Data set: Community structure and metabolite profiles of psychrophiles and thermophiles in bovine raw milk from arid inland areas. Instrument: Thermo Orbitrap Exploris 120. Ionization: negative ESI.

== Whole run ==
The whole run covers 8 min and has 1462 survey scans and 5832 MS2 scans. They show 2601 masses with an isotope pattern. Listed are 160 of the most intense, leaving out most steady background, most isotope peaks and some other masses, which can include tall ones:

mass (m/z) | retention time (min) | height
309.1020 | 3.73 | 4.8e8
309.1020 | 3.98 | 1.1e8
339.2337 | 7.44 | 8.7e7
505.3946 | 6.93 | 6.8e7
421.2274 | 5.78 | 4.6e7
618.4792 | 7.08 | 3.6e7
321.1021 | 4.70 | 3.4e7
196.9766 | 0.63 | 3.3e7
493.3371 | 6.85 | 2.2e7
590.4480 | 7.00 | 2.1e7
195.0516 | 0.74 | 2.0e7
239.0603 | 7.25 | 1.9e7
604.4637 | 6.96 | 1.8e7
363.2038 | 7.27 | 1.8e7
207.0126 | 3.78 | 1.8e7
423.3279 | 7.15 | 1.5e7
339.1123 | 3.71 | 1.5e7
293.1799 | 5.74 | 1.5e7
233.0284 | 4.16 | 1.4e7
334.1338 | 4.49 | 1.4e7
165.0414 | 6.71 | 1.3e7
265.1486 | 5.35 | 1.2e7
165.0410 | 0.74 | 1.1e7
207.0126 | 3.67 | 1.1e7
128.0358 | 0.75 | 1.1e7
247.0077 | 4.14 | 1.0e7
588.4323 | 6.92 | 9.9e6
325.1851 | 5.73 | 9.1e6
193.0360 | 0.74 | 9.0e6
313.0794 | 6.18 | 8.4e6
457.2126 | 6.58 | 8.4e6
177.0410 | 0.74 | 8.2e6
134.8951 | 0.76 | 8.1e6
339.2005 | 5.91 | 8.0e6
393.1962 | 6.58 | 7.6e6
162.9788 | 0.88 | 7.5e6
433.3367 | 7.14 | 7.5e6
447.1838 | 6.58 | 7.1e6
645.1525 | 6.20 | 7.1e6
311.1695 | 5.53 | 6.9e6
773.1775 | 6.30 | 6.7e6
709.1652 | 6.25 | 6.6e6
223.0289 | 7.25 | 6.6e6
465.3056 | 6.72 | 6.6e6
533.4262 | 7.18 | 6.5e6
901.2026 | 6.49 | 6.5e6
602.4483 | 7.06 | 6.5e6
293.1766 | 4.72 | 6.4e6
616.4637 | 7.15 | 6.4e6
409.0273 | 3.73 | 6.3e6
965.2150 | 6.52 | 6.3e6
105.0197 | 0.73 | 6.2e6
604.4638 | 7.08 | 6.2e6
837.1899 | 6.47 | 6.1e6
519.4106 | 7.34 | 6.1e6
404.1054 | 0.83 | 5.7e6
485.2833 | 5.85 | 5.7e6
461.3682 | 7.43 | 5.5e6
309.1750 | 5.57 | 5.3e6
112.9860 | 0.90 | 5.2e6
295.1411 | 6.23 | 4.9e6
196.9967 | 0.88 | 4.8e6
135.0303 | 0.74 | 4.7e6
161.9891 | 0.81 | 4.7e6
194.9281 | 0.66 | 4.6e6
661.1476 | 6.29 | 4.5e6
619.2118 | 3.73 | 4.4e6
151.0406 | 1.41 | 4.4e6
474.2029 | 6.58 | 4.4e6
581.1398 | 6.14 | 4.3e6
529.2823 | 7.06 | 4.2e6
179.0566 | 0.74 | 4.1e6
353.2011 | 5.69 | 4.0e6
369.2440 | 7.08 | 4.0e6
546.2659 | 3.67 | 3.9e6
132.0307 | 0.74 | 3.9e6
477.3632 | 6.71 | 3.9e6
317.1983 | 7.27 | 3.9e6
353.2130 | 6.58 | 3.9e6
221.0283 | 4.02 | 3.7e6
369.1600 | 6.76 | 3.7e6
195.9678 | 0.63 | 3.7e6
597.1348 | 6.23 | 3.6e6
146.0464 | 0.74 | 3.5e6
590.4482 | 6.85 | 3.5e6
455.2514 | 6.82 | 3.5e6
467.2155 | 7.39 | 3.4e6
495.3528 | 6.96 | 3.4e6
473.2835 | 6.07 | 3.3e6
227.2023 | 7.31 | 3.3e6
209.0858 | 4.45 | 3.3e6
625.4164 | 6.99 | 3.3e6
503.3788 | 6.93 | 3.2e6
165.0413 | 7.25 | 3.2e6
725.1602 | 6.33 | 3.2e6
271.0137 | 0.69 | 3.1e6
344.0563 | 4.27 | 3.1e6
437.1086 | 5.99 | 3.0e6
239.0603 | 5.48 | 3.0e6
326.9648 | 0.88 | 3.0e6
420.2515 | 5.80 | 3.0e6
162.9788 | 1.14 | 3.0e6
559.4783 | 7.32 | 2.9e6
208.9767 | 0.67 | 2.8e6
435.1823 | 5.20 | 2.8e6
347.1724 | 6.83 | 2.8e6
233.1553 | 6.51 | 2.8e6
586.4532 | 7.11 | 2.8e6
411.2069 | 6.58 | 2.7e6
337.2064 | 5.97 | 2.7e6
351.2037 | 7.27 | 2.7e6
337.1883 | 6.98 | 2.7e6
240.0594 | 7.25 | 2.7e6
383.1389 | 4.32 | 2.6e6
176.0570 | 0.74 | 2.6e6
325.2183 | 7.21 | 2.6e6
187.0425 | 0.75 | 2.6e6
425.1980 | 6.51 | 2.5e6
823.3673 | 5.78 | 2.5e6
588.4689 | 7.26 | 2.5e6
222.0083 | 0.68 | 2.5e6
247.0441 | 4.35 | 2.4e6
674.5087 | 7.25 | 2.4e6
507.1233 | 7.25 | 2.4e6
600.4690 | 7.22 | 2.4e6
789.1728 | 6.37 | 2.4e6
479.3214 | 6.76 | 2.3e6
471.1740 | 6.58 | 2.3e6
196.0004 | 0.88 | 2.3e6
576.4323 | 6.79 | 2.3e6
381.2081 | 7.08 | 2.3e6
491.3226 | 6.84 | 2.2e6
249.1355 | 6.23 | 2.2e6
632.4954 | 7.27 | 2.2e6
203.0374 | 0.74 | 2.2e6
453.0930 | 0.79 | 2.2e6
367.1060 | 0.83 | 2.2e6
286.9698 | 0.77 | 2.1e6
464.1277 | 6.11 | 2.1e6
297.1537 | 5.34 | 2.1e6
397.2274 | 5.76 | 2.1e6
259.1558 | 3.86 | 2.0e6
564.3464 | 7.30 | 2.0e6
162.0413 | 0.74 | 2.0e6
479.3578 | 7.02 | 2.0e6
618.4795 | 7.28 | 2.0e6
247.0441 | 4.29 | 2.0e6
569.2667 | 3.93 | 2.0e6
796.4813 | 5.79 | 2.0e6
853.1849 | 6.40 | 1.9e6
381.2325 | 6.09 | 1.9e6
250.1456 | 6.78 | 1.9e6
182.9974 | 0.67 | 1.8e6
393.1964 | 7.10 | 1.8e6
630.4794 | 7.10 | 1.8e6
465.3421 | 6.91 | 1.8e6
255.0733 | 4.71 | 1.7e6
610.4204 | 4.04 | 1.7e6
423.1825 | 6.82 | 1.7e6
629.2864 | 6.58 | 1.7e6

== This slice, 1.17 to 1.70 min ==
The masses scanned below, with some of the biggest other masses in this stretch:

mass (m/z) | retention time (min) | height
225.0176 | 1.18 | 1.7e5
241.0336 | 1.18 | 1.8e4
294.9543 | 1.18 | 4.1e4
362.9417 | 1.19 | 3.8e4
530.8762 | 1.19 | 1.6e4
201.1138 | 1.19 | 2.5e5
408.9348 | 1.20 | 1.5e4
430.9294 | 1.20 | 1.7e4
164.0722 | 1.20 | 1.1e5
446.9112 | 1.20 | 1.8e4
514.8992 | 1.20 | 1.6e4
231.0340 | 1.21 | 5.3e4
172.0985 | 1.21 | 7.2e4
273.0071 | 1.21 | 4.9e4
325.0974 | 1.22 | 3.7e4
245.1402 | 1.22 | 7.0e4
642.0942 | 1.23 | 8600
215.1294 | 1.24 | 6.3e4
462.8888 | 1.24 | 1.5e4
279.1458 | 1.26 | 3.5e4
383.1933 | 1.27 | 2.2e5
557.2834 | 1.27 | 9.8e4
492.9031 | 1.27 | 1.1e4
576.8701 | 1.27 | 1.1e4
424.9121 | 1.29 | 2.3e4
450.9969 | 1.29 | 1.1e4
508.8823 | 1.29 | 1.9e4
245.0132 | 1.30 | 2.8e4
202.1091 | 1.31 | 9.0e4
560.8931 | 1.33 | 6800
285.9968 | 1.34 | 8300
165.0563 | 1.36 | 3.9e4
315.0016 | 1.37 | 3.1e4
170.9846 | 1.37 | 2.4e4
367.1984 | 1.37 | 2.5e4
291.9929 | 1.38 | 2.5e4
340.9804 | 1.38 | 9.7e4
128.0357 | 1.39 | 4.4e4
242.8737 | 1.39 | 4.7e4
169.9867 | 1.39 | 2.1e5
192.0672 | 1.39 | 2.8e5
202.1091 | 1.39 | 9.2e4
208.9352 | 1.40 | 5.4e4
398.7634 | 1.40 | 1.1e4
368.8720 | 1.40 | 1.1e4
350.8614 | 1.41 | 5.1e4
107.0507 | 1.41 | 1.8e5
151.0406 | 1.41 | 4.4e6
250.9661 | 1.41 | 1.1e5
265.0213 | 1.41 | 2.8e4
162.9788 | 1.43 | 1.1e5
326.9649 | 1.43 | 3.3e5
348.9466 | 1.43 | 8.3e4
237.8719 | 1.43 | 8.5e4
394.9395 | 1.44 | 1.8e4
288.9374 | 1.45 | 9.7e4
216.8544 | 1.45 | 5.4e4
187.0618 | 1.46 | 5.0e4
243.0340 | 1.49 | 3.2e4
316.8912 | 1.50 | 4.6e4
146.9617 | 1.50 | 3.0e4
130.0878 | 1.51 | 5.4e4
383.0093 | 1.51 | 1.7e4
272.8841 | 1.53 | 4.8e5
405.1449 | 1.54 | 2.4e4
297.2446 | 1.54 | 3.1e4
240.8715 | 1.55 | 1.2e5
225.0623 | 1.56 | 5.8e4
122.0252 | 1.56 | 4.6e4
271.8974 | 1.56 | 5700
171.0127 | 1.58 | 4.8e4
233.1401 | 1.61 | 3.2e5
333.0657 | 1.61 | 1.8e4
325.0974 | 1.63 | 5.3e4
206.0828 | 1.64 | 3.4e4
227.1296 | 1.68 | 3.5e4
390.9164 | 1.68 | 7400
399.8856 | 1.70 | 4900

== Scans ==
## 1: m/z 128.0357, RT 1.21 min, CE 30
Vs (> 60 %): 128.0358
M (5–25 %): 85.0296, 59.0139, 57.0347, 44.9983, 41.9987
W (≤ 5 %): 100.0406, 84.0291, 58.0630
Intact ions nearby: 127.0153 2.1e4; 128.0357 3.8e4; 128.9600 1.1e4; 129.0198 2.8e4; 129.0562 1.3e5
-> C5H6NO3-; most likely C5H7NO3 as [M-H]-. No structure assigned. Confidence 0.97.
Peak assignments: 128.0358 C5H6NO3- (precursor) | 100.0406 C4H6NO2- (loss of CO) | 85.0296 C4H5O2- (loss of HNCO) | 59.0139 C2H3O2- (loss of C3H3NO) | 57.0347 C3H5O- (loss of C2HNO2) | 44.9983 CHO2- (loss of C4H5NO) | 41.9987 CNO- (loss of C4H6O2)

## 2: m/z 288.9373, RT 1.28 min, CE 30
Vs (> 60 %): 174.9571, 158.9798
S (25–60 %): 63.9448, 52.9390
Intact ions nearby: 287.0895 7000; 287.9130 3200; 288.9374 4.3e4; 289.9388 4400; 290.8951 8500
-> Reads as inorganic or metal-containing ion. Confidence 0.65.

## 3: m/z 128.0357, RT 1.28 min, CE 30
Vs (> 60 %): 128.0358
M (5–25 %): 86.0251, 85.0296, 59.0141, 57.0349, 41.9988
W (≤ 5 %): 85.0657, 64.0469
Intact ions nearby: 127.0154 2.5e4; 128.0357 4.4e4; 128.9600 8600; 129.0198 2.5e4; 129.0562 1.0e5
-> Tentative composition C5H6NO3-. A better scan would help confirm this. Confidence 0.89.
Possible structures for C5H7NO3 [M-H]- (probability): dimethadione, CC1(C)OC(=O)N=C1O (0.28) | Pyroglutamic acid, O=C1CCC(C(=O)O)N1 (0.11) | 3-methyl-4-oxoazetidine-2-carboxylic acid, CC1C(=O)NC1C(=O)O (0.04) | none of these (0.57)
Peak assignments: 128.0358 C5H6NO3- (precursor) | 86.0251 C3H4NO2- (loss of C2H2O) | 85.0296 C4H5O2- (loss of HNCO) | 59.0141 C2H3O2- (loss of C3H3NO) | 57.0349 C3H5O- (loss of C2HNO2) | 41.9988 CNO- (loss of C4H6O2)

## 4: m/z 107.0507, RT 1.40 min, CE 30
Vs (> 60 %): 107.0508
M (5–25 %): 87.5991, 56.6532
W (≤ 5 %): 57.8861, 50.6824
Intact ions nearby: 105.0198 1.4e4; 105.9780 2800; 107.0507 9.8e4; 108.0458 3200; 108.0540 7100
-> Tentative composition C7H7O-. May be an in-source fragment.

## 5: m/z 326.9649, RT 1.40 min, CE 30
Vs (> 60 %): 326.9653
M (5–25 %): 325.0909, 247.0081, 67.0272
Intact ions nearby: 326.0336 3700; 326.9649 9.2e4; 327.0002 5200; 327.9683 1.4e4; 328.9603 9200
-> C12H7O7S2-; most likely C12H8O7S2 as [M-H]-. No structure assigned. Confidence 0.72.
Possible structures for C12H8O7S2 [M-H]- (probability): dibenzofuran-2,8-disulfonic acid, O=S(=O)(O)c1ccc2oc3ccc(S(=O)(=O)O)cc3c2c1 (0.15) | dibenzofuran-3,4-disulfonic acid, O=S(=O)(O)c1ccc2c(oc3ccccc32)c1S(=O)(=O)O (0.05) | none of these (0.80)
Peak assignments: 326.9653 C12H7O7S2- (precursor) | 247.0081 C12H7O4S- (loss of SO3)

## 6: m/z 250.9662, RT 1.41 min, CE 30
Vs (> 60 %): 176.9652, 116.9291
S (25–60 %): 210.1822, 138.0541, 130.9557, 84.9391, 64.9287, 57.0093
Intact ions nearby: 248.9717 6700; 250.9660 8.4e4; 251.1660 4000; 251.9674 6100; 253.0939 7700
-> Reads as inorganic or metal-containing ion. Confidence 0.65.

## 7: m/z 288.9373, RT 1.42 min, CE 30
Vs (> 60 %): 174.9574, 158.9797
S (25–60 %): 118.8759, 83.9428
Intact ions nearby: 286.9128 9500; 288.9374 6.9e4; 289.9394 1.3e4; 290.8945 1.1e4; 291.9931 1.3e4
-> Reads as inorganic or metal-containing ion. Confidence 0.65.

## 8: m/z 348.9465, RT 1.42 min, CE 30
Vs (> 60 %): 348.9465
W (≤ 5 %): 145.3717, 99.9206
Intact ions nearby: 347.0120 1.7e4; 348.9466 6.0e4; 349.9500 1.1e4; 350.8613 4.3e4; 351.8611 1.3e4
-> Comes out with scan 5, and the two masses fit one molecule, C12H8O7S2, as [M-H]- there and [M+Na-2H]- here. That would make the ion C12H6NaO7S2-.

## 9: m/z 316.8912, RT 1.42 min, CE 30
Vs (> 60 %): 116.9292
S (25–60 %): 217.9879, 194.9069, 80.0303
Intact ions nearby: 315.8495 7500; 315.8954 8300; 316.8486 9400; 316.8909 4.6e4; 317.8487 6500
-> Reads as inorganic or metal-containing ion. Confidence 0.65.

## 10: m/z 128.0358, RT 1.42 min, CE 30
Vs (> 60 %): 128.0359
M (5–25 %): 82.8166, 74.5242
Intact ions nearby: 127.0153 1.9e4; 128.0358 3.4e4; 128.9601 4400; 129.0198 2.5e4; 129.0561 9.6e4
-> Tentative composition C5H6NO3-. A better scan would help confirm this.

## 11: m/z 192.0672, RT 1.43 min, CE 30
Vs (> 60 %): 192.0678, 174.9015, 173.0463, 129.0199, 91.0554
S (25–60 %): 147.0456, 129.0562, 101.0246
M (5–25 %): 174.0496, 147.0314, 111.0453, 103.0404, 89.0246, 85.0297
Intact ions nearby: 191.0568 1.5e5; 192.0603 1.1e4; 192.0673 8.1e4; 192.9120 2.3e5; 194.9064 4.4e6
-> C10H10NO3-; most likely C10H11NO3 as [M-H]-. No structure assigned.

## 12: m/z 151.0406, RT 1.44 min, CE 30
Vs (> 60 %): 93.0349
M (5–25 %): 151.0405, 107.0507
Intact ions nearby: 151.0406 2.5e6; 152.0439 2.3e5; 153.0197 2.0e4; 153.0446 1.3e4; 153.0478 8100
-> Tentatively Phenoxyacetic acid, O=C(O)COc1ccccc1 (C8H8O3, [M-H]-). Confidence 0.65. Likely class: Benzene and substituted derivatives.
Possible structures for C8H8O3 [M-H]- (probability): Phenoxyacetic acid, O=C(O)COc1ccccc1 (0.65) | 2,4'-dihydroxyacetophenone, O=C(CO)c1ccc(O)cc1 (0.04) | none of these (0.31)
Peak assignments: 151.0405 C8H7O3- (precursor) | 107.0507 C7H7O- (loss of CO2) | 93.0349 C6H5O- (loss of C2H2O2)

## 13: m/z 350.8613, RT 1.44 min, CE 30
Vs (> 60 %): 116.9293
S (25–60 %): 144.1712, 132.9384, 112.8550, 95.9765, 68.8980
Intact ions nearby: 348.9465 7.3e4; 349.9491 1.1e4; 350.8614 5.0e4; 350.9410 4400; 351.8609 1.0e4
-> Reads as inorganic or metal-containing ion. Confidence 0.65.

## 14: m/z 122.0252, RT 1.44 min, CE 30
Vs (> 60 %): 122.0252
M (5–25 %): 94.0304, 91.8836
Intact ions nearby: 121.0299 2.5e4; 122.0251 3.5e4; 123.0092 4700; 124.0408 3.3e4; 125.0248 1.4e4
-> C6H4NO2-; most likely C6H5NO2 as [M-H]-. No structure assigned. A better scan would help confirm this. Confidence 0.83.
Possible structures for C6H5NO2 [M-H]- (probability): 5-iminocyclohex-3-ene-1,2-dione, N=C1C=CC(=O)C(=O)C1 (0.14) | 5-hydroxypyridine-2-carbaldehyde, O=Cc1ccc(O)cn1 (0.04) | none of these (0.82)
Peak assignments: 122.0252 C6H4NO2- (precursor) | 94.0304 C5H4NO- (loss of CO)

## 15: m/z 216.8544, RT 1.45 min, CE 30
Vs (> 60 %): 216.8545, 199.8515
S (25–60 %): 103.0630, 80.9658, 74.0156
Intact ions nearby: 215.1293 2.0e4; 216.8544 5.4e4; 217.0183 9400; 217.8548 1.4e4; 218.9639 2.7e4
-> Reads as inorganic or metal-containing ion. A better scan would help confirm this. Confidence 0.78.

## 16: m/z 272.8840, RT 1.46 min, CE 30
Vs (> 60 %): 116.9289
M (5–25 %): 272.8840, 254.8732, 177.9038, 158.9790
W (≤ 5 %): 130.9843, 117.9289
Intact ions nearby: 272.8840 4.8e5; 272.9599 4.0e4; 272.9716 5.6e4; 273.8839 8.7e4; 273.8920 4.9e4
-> Reads as inorganic or metal-containing ion. Confidence 0.80.

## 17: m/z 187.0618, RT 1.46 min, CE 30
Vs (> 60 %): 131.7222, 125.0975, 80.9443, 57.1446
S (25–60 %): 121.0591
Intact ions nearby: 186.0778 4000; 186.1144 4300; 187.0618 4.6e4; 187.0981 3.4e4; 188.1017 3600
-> The ion is C8H11O5-. A better scan would help confirm this. Some main peaks are unassigned, so the spectrum may be mixed.

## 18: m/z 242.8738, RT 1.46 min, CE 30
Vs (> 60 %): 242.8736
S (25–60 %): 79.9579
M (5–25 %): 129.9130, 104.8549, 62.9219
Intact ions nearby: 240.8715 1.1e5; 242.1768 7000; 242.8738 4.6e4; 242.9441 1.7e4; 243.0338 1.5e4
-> Reads as inorganic or metal-containing ion. Confidence 0.65.

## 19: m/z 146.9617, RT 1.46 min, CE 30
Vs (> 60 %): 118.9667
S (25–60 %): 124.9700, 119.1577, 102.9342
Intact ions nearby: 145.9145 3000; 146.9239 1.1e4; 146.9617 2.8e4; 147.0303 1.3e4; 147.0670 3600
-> Reads as inorganic or metal-containing ion. Confidence 0.65.

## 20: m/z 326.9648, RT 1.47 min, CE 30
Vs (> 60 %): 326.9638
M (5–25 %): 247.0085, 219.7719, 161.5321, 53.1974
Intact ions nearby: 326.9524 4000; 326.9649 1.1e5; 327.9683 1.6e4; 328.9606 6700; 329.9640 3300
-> The ion is C12H7O7S2-. A better scan would help confirm this.

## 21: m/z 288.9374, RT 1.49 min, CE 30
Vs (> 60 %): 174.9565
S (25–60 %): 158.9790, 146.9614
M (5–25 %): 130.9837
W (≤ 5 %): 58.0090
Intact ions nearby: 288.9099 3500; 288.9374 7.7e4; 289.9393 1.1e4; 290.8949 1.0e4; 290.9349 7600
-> Reads as inorganic or metal-containing ion. Confidence 0.80.

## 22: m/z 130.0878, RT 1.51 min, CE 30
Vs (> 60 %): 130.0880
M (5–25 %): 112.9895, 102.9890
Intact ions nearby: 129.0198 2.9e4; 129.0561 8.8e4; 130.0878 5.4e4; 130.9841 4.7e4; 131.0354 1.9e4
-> The ion is C6H12NO2-. A better scan would help confirm this.

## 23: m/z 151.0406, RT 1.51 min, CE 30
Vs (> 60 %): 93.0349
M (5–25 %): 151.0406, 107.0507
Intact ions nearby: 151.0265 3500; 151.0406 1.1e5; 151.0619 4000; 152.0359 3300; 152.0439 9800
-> Tentatively Phenoxyacetic acid, O=C(O)COc1ccccc1 (C8H8O3, [M-H]-). Confidence 0.67. Likely class: Benzene and substituted derivatives.
Possible structures for C8H8O3 [M-H]- (probability): Phenoxyacetic acid, O=C(O)COc1ccccc1 (0.67) | 2,4'-dihydroxyacetophenone, O=C(CO)c1ccc(O)cc1 (0.04) | none of these (0.29)
Peak assignments: 151.0406 C8H7O3- (precursor) | 107.0507 C7H7O- (loss of CO2) | 93.0349 C6H5O- (loss of C2H2O2)

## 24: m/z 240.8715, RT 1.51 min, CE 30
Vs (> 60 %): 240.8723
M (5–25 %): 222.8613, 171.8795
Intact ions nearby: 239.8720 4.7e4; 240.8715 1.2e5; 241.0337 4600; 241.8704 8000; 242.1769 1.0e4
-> Reads as inorganic or metal-containing ion. A better scan would help confirm this. Confidence 0.78.

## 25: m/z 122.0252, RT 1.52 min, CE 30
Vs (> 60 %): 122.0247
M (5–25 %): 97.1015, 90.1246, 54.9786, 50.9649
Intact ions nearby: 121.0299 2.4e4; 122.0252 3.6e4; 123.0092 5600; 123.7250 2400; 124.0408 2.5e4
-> C6H4NO2-; most likely C6H5NO2 as [M-H]-. No structure assigned.

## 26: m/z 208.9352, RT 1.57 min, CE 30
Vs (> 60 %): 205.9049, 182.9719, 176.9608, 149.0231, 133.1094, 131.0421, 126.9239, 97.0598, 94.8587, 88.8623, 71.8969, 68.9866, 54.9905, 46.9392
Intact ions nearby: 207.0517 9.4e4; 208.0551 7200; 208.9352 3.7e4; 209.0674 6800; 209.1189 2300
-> Reads as inorganic or metal-containing ion. Confidence 0.65.

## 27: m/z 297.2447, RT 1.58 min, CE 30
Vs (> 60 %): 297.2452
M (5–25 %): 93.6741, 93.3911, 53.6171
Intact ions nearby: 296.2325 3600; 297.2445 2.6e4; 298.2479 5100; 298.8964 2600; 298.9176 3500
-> Tentative composition C18H33O3-. A better scan would help confirm this.

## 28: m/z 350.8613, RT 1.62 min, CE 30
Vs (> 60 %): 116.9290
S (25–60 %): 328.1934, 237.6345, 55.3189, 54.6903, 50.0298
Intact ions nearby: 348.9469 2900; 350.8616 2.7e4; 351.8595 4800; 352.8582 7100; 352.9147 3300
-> Reads as inorganic or metal-containing ion. A better scan would help confirm this. Confidence 0.78.

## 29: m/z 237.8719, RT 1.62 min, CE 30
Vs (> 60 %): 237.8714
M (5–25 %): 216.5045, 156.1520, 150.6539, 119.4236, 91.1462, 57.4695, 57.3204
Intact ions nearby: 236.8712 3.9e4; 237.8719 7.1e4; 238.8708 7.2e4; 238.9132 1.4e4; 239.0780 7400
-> Reads as inorganic or metal-containing ion. A better scan would help confirm this. Confidence 0.78.

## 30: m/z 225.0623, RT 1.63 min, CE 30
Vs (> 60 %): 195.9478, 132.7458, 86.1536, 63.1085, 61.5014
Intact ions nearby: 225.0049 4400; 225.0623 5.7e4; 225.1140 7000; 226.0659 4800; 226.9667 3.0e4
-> Tentative composition C7H13O8-. Another ion of the same compound would help confirm this. Some main peaks are unassigned, so the spectrum may be mixed.

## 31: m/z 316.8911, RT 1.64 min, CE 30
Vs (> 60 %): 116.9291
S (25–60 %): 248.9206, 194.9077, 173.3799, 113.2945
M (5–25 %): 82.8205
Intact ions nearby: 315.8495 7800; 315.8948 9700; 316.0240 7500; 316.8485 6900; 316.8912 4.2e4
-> Reads as inorganic or metal-containing ion. A better scan would help confirm this. Confidence 0.78.

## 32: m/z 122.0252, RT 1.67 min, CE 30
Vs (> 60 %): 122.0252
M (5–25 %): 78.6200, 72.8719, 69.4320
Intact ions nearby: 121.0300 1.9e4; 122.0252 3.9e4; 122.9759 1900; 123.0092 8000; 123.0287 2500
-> The ion is C6H4NO2-. A better scan would help confirm this.

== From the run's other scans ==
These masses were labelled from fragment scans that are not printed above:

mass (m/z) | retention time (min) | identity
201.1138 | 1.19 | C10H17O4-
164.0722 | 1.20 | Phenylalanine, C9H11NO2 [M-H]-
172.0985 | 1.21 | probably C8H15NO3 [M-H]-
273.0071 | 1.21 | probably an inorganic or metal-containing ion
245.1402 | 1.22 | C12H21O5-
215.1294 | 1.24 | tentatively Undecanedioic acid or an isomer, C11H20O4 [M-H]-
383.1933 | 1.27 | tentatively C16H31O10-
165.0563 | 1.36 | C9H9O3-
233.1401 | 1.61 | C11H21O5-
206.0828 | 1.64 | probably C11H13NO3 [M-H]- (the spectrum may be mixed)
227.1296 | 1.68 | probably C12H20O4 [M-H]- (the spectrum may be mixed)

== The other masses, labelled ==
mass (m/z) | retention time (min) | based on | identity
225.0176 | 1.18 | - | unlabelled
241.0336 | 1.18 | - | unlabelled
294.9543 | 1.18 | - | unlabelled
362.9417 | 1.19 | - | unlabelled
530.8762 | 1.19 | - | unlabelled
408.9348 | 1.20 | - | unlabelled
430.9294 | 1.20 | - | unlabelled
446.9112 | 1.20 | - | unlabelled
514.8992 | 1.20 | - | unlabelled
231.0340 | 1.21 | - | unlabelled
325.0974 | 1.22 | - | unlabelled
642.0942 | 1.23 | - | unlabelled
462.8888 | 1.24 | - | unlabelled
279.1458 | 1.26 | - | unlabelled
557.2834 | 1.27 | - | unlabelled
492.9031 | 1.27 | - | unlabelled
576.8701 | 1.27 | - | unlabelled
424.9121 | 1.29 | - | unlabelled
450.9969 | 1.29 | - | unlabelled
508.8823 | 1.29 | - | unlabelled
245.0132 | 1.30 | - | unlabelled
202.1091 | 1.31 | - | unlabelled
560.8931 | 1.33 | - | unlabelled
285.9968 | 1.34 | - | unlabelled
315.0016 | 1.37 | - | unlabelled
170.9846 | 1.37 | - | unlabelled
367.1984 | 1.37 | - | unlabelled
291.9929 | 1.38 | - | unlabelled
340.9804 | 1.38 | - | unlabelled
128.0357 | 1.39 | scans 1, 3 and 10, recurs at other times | probably C5H7NO3 [M-H]- (perhaps background, or a peak's tail)
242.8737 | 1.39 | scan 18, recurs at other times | probably an inorganic or metal-containing ion (perhaps background, or a peak's tail)
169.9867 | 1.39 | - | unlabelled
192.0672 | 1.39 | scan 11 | probably C10H11NO3 [M-H]-
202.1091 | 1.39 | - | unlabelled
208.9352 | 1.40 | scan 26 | probably an inorganic or metal-containing ion
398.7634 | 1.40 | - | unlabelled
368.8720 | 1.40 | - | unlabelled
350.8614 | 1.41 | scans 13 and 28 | probably an inorganic or metal-containing ion
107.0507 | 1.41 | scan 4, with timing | C7H7O-, probably an in-source fragment of the molecule that gives 151.0406 (tentatively Phenoxyacetic acid)
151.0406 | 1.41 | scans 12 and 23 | tentatively Phenoxyacetic acid, C8H8O3 [M-H]-
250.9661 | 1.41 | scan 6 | probably an inorganic or metal-containing ion
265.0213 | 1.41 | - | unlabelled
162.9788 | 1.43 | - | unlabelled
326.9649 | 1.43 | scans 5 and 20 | probably C12H8O7S2 [M-H]-
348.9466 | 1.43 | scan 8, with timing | probably [M+Na-2H]- of the molecule that gives 326.9649 (C12H8O7S2)
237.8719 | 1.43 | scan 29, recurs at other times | probably an inorganic or metal-containing ion (perhaps background, or a peak's tail)
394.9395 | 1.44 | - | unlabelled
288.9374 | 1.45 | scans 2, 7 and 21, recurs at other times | probably an inorganic or metal-containing ion (perhaps background, or a peak's tail)
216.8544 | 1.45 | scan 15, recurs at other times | probably an inorganic or metal-containing ion (perhaps background, or a peak's tail)
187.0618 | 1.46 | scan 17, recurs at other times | probably C8H11O5- (the spectrum may be mixed) (perhaps background, or a peak's tail)
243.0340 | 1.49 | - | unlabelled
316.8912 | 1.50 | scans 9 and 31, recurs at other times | probably an inorganic or metal-containing ion (perhaps background, or a peak's tail)
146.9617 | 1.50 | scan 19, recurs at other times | probably an inorganic or metal-containing ion (perhaps background, or a peak's tail)
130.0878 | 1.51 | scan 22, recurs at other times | probably C6H12NO2- (perhaps background, or a peak's tail)
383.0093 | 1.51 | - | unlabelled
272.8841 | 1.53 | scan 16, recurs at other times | probably an inorganic or metal-containing ion (perhaps background, or a peak's tail)
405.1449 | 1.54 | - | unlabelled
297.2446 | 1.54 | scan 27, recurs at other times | tentatively C18H33O3- (perhaps background, or a peak's tail)
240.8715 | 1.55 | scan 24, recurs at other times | probably an inorganic or metal-containing ion (perhaps background, or a peak's tail)
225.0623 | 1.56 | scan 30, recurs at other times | tentatively C7H13O8- (the spectrum may be mixed) (perhaps background, or a peak's tail)
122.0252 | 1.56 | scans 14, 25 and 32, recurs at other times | probably C6H5NO2 [M-H]- (perhaps background, or a peak's tail)
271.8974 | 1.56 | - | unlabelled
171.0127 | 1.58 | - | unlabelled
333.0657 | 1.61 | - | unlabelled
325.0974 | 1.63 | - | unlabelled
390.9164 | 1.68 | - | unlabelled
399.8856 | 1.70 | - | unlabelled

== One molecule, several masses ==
- At 1.41 min, 2 masses probably come from one molecule, tentatively Phenoxyacetic acid (C8H8O3): 151.0406 [M-H]- and 107.0507 fragment.
- At 1.43 min, 2 masses probably come from one molecule, C12H8O7S2: 326.9649 [M-H]- and 348.9466 [M+Na-2H]-.